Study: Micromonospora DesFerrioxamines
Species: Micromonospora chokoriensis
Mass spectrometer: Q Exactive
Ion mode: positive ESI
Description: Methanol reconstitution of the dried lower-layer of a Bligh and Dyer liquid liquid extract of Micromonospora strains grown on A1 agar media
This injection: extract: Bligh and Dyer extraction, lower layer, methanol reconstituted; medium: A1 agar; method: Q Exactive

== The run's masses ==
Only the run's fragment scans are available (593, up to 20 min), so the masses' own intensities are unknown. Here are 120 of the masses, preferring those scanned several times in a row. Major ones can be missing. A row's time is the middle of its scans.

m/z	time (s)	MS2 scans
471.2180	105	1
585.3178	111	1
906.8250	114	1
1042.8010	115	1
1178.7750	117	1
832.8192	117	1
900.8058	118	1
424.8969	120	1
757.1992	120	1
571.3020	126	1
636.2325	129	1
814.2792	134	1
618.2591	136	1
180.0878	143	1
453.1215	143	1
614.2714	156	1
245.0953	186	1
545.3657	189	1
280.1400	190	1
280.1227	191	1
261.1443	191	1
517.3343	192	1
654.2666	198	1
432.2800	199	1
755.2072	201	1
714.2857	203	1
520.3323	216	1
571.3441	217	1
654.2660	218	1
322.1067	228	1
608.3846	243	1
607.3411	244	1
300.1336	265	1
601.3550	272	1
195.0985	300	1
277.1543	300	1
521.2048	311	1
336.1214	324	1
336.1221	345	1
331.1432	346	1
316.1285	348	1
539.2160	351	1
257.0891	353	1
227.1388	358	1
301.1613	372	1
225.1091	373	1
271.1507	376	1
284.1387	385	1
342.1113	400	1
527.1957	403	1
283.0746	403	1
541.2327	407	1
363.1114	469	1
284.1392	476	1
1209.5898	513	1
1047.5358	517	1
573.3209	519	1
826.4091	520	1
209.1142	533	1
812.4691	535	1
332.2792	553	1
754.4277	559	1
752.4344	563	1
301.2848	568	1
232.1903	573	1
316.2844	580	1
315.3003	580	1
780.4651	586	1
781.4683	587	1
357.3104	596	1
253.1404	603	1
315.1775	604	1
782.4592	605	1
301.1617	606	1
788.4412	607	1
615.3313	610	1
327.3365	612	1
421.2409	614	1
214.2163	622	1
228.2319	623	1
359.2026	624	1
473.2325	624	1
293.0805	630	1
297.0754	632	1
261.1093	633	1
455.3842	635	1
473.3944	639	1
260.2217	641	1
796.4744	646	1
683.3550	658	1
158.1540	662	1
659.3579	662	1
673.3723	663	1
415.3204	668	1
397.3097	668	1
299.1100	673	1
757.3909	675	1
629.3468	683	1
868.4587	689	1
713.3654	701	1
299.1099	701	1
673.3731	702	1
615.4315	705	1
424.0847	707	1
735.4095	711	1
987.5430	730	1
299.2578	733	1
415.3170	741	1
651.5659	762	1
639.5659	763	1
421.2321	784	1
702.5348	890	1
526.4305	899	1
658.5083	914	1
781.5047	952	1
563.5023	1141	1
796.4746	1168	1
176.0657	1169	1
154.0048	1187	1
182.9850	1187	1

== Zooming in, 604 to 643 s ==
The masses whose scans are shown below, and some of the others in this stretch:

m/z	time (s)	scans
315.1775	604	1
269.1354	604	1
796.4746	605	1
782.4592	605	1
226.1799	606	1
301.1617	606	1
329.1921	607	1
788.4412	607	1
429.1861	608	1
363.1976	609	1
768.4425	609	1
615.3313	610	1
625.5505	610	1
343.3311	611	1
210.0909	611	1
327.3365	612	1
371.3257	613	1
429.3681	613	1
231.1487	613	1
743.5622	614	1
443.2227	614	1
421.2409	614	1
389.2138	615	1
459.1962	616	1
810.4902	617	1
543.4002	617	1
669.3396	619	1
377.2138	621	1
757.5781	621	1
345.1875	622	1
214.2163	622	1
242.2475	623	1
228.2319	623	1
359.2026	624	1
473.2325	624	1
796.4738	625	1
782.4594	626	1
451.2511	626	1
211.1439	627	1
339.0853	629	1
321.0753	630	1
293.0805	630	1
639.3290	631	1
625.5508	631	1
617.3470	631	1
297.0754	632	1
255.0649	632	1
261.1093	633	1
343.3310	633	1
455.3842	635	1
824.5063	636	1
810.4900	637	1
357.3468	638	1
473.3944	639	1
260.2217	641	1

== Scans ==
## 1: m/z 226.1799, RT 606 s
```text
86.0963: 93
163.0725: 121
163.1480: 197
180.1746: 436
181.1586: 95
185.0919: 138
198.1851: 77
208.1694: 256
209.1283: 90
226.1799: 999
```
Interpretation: The ion is C13H24NO2+.
Peaks: m/z 226.1799 precursor; m/z 208.1694 C13H22NO+; m/z 198.1851 C12H24NO+; m/z 181.1586 C12H21O+; m/z 180.1746 C12H22N+; m/z 163.1480 C12H19+; m/z 86.0963 C5H12N+

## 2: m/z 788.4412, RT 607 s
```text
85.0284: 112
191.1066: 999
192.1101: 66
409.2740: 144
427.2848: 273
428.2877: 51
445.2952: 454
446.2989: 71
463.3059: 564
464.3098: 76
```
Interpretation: Likely formula C39H62O15 ([M+NH4]+, ion C39H66NO15+).
Chance of each structure for C39H62O15 [M+NH4]+: CC1OC(OC2C(OC3CCC4(C)C(C3)C(=O)CC3C4CCC4(C)C3CC3OC5(CCC(CO)CO5)C(C)C34O)OC(CO)C(O)C2O)C(O)C(O)C1O, p=5%; CC1COC2(CC1O)OC1CC3C4CC(=O)C5CC(OC6OC(CO)C(O)C(O)C6OC6OC(C)C(O)C(O)C6O)CCC5(C)C4CCC3(C)C1(O)C2C, p=4%; CC1CCC2(OC1)OC1CC3(O)C4CC(=O)C5CC(OC6OC(CO)C(O)C(O)C6OC6OC(C)C(O)C(O)C6O)CCC5(C)C4CCC3(C)C1(O)C2C (in silico), p=3%; CC1CCC2(OC1)OC1CC3C4CC(=O)C5(O)CC(OC6OC(CO)C(O)C(O)C6OC6OC(C)C(O)C(O)C6O)CCC5(C)C4CCC3(C)C1(O)C2C (in silico), p=3%; none of these, p=85%
Peaks: m/z 463.3059 C27H43O6+; m/z 445.2952 C27H41O5+; m/z 427.2848 C27H39O4+; m/z 409.2740 C27H37O3+; m/z 191.1066 C12H15O2+; m/z 85.0284 C4H5O2+

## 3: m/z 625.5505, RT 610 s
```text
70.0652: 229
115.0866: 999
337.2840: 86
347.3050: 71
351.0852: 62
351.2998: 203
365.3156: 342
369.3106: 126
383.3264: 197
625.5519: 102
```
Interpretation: Likely formula C37H72N2O5 ([M+H]+, ion C37H73N2O5+). Class: Carboxylic acids and derivatives.
Chance of each structure for C37H72N2O5 [M+H]+: Ornithine-containing lipid, CC(C)CCCCCCCCCCCC(=O)OC(CCCCCCCCCCCC(C)C)CC(=O)NC(CCCN)C(=O)O, p=19%; CCCCCCCCCCCCCCC(CC(=O)NC(CCCN)C(=O)O)OC(=O)CCCCCCCCCCCC(C)C (in silico), p=5%; none of these, p=76%
Peaks: m/z 625.5519 precursor; m/z 383.3264 C22H43N2O3+; m/z 369.3106 C21H41N2O3+; m/z 365.3156 C22H41N2O2+; m/z 351.2998 C21H39N2O2+; m/z 337.2840 C20H37N2O2+; m/z 115.0866 C5H11N2O+; m/z 70.0652 C4H8N+

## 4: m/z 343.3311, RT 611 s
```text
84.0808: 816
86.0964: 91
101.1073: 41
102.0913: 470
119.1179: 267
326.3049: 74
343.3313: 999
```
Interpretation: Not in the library, but it fragments like a known compound (CCCCCCCCCCCCCCC(=O)NC(CCCCN)C(=O)O) offset by -27.9949 = -CO. Formula C20H42N2O2, [M+H]+.
Peaks: m/z 343.3313 precursor; m/z 119.1179 C5H15N2O+; m/z 102.0913 C5H12NO+; m/z 101.1073 C5H13N2+; m/z 84.0808 C5H10N+

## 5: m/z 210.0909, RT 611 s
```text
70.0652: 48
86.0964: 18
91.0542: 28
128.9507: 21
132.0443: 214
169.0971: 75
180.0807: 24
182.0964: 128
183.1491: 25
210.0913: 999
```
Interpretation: Likely formula C14H11NO ([M+H]+, ion C14H12NO+).
Peaks: m/z 210.0913 precursor; m/z 182.0964 C13H12N+; m/z 180.0807 C13H10N+; m/z 132.0443 C8H6NO+; m/z 91.0542 C7H7+

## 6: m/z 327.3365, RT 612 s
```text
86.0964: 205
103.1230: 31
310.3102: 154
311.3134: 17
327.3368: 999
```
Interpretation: palmitoylputrescine, CCCCCCCCCCCCCCCC(=O)NCCCCN or a close isomer (C20H42N2O, [M+H]+).
Peaks: m/z 327.3368 precursor; m/z 310.3102 C20H40NO+; m/z 103.1230 C5H15N2+; m/z 86.0964 C5H12N+

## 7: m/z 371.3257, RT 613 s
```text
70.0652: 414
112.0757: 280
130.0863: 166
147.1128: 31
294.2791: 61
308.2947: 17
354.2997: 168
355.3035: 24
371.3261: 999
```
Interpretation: The ion is C21H43N2O3+.
Peaks: m/z 371.3261 precursor; m/z 354.2997 C21H40NO3+; m/z 308.2947 C20H38NO+; m/z 294.2791 C19H36NO+; m/z 147.1128 C6H15N2O2+; m/z 130.0863 C6H12NO2+; m/z 112.0757 C6H10NO+; m/z 70.0652 C4H8N+

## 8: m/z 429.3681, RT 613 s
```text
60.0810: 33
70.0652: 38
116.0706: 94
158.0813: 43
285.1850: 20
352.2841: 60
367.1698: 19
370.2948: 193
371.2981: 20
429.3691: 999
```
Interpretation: Tentative composition C24H49N2O4+. Class: Carboxylic acids and derivatives.
Peaks: m/z 429.3691 precursor; m/z 370.2948 C21H40NO4+; m/z 352.2841 C21H38NO3+; m/z 158.0813 C7H12NO3+; m/z 116.0706 C5H10NO2+; m/z 70.0652 C4H8N+; m/z 60.0810 C3H10N+

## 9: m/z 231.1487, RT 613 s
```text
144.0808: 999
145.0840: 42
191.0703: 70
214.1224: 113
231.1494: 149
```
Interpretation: Tentatively tryptamine-C4:0, CCCC(=O)NCCc1c[nH]c2ccccc12 or a related isomer (C14H18N2O, [M+H]+).
Peaks: m/z 231.1494 precursor; m/z 214.1224 C14H16NO+; m/z 144.0808 C10H10N+

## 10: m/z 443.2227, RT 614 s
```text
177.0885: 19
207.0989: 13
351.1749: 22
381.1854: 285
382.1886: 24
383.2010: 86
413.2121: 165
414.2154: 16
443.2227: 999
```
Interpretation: Tentatively COCOCN(COC)c1nc(N(COC)COC)nc(N(COC)COC)n1 or a related isomer (C16H32N6O7, [M+Na]+). Class: Organonitrogen compounds.
Chance of each structure for C16H32N6O7 [M+Na]+: COCOCN(COC)c1nc(N(COC)COC)nc(N(COC)COC)n1, p=27%; COCN(COC)c1nc(N(COC)COC)nc(N(COC)COCCO)n1 (in silico), p=12%; none of these, p=61%
Peaks: m/z 443.2227 precursor; m/z 413.2121 C15H30N6NaO6+; m/z 383.2010 C14H28N6NaO5+; m/z 381.1854 C14H26N6NaO5+; m/z 351.1749 C13H24N6NaO4+

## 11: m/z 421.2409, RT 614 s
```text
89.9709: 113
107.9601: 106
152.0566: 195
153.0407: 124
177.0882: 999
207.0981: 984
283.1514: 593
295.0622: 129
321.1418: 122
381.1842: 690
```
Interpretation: Appears at about the same time as scan 10, and together they fit one molecule, C16H32N6O7, as [M+Na]+ there and [M+H]+ here. The ion is then C16H33N6O7+.
Peaks: m/z 177.0882 C7H9N6+; m/z 153.0407 C5H5N4O2+; m/z 152.0566 C5H6N5O+

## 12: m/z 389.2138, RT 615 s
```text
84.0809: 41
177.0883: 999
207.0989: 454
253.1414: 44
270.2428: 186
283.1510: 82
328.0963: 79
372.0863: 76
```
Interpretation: Likely formula C15H28N6O6 ([M+H]+, ion C15H29N6O6+).
Chance of each structure for C15H28N6O6 [M+H]+: COCN(COC)c1nc(N(COC)COC)nc(N2COC(C)OC2)n1, p=10%; COCN(COC)c1nc(N(COC)COC)nc(N(COC)C(C)=O)n1 (in silico), p=3%; none of these, p=87%
Peaks: m/z 283.1510 C11H19N6O3+; m/z 253.1414 C10H17N6O2+; m/z 207.0989 C8H11N6O+; m/z 177.0883 C7H9N6+; m/z 84.0809 C5H10N+

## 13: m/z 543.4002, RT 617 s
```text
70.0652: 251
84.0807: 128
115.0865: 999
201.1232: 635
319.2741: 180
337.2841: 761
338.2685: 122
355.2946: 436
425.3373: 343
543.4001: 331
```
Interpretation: Formula C29H54N2O7 ([M+H]+), rings plus double bonds: 4. No structure assigned.
Peaks: m/z 543.4001 precursor; m/z 425.3373 C24H45N2O4+; m/z 355.2946 C20H39N2O3+; m/z 338.2685 C20H36NO3+; m/z 337.2841 C20H37N2O2+; m/z 319.2741 C20H35N2O+; m/z 201.1232 C9H17N2O3+; m/z 115.0865 C5H11N2O+; m/z 84.0807 C5H10N+; m/z 70.0652 C4H8N+

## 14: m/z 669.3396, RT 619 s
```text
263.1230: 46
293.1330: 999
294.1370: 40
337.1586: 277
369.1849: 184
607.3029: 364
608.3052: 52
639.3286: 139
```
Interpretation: Tentative composition C24H46N12NaO9+.
Chance of each structure for C24H46N12O9 [M+Na]+: COCN(COC)c1nc(NCOCNc2nc(N(COC)COC)nc(N(COC)COC)n2)nc(N(COC)COC)n1, p=18%; none of these, p=82%
Peaks: m/z 639.3286 C23H44N12NaO8+; m/z 607.3029 C22H40N12NaO7+

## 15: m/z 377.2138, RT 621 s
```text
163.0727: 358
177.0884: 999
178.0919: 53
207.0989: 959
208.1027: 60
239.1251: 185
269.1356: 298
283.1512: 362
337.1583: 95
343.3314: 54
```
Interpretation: Level 3: C14H28N6O6 | [M+H]+ | COCN(CO)c1nc(N(COC)COC)nc(N(COC)COC)n1 or isomer.
Peaks: m/z 283.1512 C11H19N6O3+; m/z 207.0989 C8H11N6O+; m/z 177.0884 C7H9N6+; m/z 163.0727 C6H7N6+

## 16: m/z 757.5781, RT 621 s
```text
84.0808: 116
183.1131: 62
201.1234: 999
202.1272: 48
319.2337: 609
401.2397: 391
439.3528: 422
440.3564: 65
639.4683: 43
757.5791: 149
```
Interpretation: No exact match. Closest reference: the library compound, CCCCCCCCCCCCCC(=O)N(O)CCCCCNC(=O)CCC(=O)N(O)CCCCCNC(=O)CCC(=O)N(O)CCCCCN ([M+H]+ 729.5484), shifted by +28.0313 (+C2H4). So [M+H]+ of C39H76N6O8. Most simply C2H4 more (chain two carbons longer, or two methyls), position undetermined. The scaffold is a hypothesis.
Peaks: m/z 757.5791 precursor; m/z 639.4683 C34H63N4O7+; m/z 439.3528 C25H47N2O4+; m/z 401.2397 C18H33N4O6+; m/z 201.1234 C9H17N2O3+; m/z 183.1131 C9H15N2O2+

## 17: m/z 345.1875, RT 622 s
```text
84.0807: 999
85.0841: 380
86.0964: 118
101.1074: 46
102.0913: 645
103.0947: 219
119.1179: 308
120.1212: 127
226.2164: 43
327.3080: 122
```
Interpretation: By mass alone: 119.1179 C5H15N2O+, 102.0913 C5H12NO+, 86.0964 C5H12N+, 84.0807 C5H10N+. Often a marker: 84.0807 (lysine or pipecolate immonium); isomers are possible.

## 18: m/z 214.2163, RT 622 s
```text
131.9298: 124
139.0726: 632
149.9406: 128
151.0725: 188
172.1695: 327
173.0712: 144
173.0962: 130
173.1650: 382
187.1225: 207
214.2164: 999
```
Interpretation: Tentative composition C13H28NO+. This spectrum alone may not be enough to confirm it.

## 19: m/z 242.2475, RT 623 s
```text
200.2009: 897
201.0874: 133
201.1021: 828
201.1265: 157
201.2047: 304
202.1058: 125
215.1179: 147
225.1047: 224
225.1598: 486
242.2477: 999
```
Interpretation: Tentative composition C15H32NO+.

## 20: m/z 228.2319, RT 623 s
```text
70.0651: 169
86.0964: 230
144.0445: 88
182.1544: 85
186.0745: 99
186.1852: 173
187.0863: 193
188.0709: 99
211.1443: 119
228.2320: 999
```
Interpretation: Likely formula C14H29NO ([M+H]+, ion C14H30NO+).

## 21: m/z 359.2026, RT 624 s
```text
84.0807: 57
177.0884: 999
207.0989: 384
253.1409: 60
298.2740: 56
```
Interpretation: The ion is C14H27N6O5+.
Peaks: m/z 253.1409 C10H17N6O2+; m/z 177.0884 C7H9N6+; m/z 84.0807 C5H10N+

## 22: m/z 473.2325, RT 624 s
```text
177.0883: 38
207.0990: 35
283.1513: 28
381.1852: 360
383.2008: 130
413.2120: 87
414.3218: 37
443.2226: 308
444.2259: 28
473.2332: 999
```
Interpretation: Tentative composition C17H34N6NaO8+.
Peaks: m/z 473.2332 precursor; m/z 443.2226 C16H32N6NaO7+; m/z 413.2120 C15H30N6NaO6+; m/z 383.2008 C14H28N6NaO5+; m/z 381.1852 C14H26N6NaO5+

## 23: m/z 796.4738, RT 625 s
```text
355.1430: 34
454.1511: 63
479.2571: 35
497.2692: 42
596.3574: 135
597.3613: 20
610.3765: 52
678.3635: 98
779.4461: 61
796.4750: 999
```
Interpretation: No confident match or formula.

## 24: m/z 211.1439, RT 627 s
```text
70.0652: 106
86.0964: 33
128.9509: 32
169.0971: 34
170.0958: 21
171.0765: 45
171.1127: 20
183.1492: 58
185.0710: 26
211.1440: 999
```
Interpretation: Tentatively Cyclo(proline-leucine), CC(C)CC1NC(=O)C2CCCN2C1=O or a related isomer (C11H18N2O2, [M+H]+).
Chance of each structure for C11H18N2O2 [M+H]+: Cyclo(proline-leucine), CC(C)CC1NC(=O)C2CCCN2C1=O, p=34%; none of these, p=66%
Peaks: m/z 211.1440 precursor; m/z 183.1492 C10H19N2O+; m/z 171.1127 C8H15N2O2+; m/z 169.0971 C8H13N2O2+; m/z 86.0964 C5H12N+; m/z 70.0652 C4H8N+

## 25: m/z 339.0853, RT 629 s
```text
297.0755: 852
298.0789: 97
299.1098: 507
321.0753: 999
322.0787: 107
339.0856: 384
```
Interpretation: Neutral formula C19H14O6 ([M+H]+); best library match Rabelomycin, SMILES CC1(O)CC(=O)c2c(cc(O)c3c2C(=O)c2cccc(O)c2C3=O)C1.
Peaks: m/z 339.0856 precursor; m/z 321.0753 C19H13O5+; m/z 297.0755 C17H13O5+

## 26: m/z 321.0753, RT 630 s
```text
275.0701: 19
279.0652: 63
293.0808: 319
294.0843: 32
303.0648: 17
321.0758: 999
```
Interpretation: Elutes with scan 25, and the two masses fit one molecule, C19H14O6, as [M+H]+ there and [M+H-H2O]+ here. That would make the ion C19H13O5+.
Peaks: m/z 321.0758 precursor; m/z 303.0648 C19H11O4+; m/z 293.0808 C18H13O4+; m/z 279.0652 C17H11O4+; m/z 275.0701 C18H11O3+

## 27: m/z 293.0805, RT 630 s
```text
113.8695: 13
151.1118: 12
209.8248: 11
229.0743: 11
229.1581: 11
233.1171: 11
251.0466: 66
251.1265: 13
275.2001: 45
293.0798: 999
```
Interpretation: By mass alone: 151.1118 C10H15O+.

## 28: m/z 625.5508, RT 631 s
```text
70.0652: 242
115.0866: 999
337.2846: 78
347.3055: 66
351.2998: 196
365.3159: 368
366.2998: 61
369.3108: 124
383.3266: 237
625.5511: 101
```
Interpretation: Likely formula C37H72N2O5 ([M+H]+, ion C37H73N2O5+). Class: Carboxylic acids and derivatives.
Chance of each structure for C37H72N2O5 [M+H]+: Ornithine-containing lipid, CC(C)CCCCCCCCCCCC(=O)OC(CCCCCCCCCCCC(C)C)CC(=O)NC(CCCN)C(=O)O, p=19%; CCCCCCCCCCCCCCC(CC(=O)NC(CCCN)C(=O)O)OC(=O)CCCCCCCCCCCC(C)C (in silico), p=5%; none of these, p=76%
Peaks: m/z 625.5511 precursor; m/z 383.3266 C22H43N2O3+; m/z 369.3108 C21H41N2O3+; m/z 366.2998 C22H40NO3+; m/z 365.3159 C22H41N2O2+; m/z 351.2998 C21H39N2O2+; m/z 337.2846 C20H37N2O2+; m/z 115.0866 C5H11N2O+; m/z 70.0652 C4H8N+

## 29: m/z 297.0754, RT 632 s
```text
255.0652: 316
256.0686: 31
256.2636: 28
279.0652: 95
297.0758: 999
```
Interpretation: The ion is C17H13O5+.
Peaks: m/z 297.0758 precursor; m/z 279.0652 C17H11O4+; m/z 255.0652 C15H11O4+

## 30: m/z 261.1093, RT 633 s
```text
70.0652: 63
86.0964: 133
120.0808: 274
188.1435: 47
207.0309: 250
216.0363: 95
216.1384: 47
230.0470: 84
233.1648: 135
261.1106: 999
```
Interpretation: By mass alone: 120.0808 C8H10N+, 86.0964 C5H12N+, 70.0652 C4H8N+. Often a marker: 120.0808 (phenylalanine immonium), 86.0964 (leucine or isoleucine immonium), 70.0652 (proline immonium); isomers are possible.

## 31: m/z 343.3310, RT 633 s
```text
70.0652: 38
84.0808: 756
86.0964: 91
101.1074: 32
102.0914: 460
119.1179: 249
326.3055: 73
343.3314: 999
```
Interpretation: Likely formula C20H42N2O2 ([M+H]+, ion C20H43N2O2+).
Peaks: m/z 343.3314 precursor; m/z 326.3055 C20H40NO2+; m/z 119.1179 C5H15N2O+; m/z 102.0914 C5H12NO+; m/z 101.1074 C5H13N2+; m/z 86.0964 C5H12N+; m/z 84.0808 C5H10N+; m/z 70.0652 C4H8N+

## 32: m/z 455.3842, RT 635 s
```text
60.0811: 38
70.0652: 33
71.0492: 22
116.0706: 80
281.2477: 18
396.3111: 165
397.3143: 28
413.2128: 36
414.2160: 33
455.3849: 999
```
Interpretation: Tentative formulas, best first: C26H51N2O4+ 0.78. Top candidate: [M+H]+ of C26H50N2O4. Assuming C26H51N2O4+: assigned product ions: 396.3111 C23H42NO4+, 281.2477 C18H33O2+, 116.0706 C5H10NO2+, 71.0492 C4H7O+, 70.0652 C4H8N+, 60.0811 C3H10N+. Neutral losses: C3H9N to 396.3111.

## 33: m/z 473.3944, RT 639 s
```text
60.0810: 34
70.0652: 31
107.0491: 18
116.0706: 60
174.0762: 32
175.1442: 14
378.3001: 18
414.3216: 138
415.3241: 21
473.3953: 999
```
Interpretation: Tentative formulas, best first: C26H53N2O5+ 0.77. Assuming C26H53N2O5+: assigned product ions: 414.3216 C23H44NO5+, 378.3001 C23H40NO3+, 175.1442 C8H19N2O2+, 174.0762 C7H12NO4+, 116.0706 C5H10NO2+, 107.0491 C7H7O+, 70.0652 C4H8N+, 60.0810 C3H10N+. Neutral losses: C3H9N to 414.3216.

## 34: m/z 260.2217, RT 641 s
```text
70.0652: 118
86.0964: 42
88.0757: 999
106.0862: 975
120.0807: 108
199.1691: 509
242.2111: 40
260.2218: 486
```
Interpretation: [M+H]+ of C14H29NO3, probably N,N-bis(2-hydroxyethyl)decanamide, CCCCCCCCCC(=O)N(CCO)CCO.
Chance of each structure for C14H29NO3 [M+H]+: N,N-bis(2-hydroxyethyl)decanamide, CCCCCCCCCC(=O)N(CCO)CCO, p=76%; none of these, p=24%
Peaks: m/z 260.2218 precursor; m/z 242.2111 C14H28NO2+; m/z 199.1691 C12H23O2+; m/z 120.0807 C8H10N+; m/z 106.0862 C4H12NO2+; m/z 88.0757 C4H10NO+; m/z 86.0964 C5H12N+; m/z 70.0652 C4H8N+

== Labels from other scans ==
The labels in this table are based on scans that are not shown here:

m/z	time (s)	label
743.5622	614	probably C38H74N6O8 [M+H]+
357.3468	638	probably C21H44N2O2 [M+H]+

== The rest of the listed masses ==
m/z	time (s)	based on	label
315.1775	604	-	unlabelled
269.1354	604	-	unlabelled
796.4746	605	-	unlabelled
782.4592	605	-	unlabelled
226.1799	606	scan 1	C13H24NO2+
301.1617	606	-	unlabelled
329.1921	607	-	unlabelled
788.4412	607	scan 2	probably C39H62O15 [M+NH4]+
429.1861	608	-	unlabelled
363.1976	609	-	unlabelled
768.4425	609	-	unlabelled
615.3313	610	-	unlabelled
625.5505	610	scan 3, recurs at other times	probably C37H72N2O5 [M+H]+ (perhaps background, or a peak's tail)
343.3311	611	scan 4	probably C20H42N2O2 [M+H]+
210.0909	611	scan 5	probably C14H11NO [M+H]+
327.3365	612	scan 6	palmitoylputrescine or an isomer, C20H42N2O [M+H]+
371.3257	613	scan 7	C21H43N2O3+
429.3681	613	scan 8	tentatively C24H49N2O4+
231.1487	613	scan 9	tentatively tryptamine-C4:0 or an isomer, C14H18N2O [M+H]+
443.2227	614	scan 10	tentatively COCOCN(COC)c1nc(N(COC)COC)nc(N(COC)COC)n1 or an isomer, C16H32N6O7 [M+Na]+, usually a lab contaminant
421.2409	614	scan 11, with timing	probably [M+H]+ of the molecule that gives 443.2227 (tentatively COCOCN(COC)c1nc(N(COC)COC)nc(N(COC)COC)n1 or an isomer), usually a lab contaminant
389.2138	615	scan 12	probably C15H28N6O6 [M+H]+
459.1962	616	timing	probably [M+K]+ of the molecule that gives 443.2227 (tentatively COCOCN(COC)c1nc(N(COC)COC)nc(N(COC)COC)n1 or an isomer), usually a lab contaminant
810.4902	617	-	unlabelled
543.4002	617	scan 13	probably C29H54N2O7 [M+H]+
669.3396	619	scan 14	tentatively C24H46N12NaO9+
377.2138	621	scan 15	tentatively COCN(CO)c1nc(N(COC)COC)nc(N(COC)COC)n1 or an isomer, C14H28N6O6 [M+H]+, usually a lab contaminant
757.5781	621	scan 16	probably C39H76N6O8 [M+H]+
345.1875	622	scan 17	unlabelled
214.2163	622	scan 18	tentatively C13H28NO+
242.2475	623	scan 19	tentatively C15H32NO+
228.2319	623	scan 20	probably C14H29NO [M+H]+
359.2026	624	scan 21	C14H27N6O5+
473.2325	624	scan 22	tentatively C17H34N6NaO8+
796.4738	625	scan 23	unlabelled
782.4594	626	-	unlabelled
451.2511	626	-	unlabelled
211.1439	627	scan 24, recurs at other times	tentatively Cyclo(proline-leucine) or an isomer, C11H18N2O2 [M+H]+ (perhaps background, or a peak's tail)
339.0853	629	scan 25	putatively Rabelomycin, C19H14O6 [M+H]+
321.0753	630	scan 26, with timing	probably [M+H-H2O]+ of the molecule that gives 339.0853 (putatively Rabelomycin)
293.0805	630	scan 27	unlabelled
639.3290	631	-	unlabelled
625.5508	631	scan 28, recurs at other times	probably C37H72N2O5 [M+H]+ (perhaps background, or a peak's tail)
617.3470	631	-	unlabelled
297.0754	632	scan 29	C17H13O5+
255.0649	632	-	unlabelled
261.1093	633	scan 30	unlabelled
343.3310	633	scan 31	probably C20H42N2O2 [M+H]+
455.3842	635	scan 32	unlabelled
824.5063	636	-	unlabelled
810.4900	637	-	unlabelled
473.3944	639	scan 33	unlabelled
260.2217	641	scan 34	likely N,N-bis(2-hydroxyethyl)decanamide, C14H29NO3 [M+H]+, usually a lab contaminant

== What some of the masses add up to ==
- At 614 s, 3 masses probably come from one molecule, tentatively COCOCN(COC)c1nc(N(COC)COC)nc(N(COC)COC)n1 or an isomer (C16H32N6O7), usually a lab contaminant: 443.2227 [M+Na]+, 421.2409 [M+H]+ and 459.1962 [M+K]+.
- At 629 s, 2 masses probably come from one molecule, putatively Rabelomycin (C19H14O6): 339.0853 [M+H]+ and 321.0753 [M+H-H2O]+.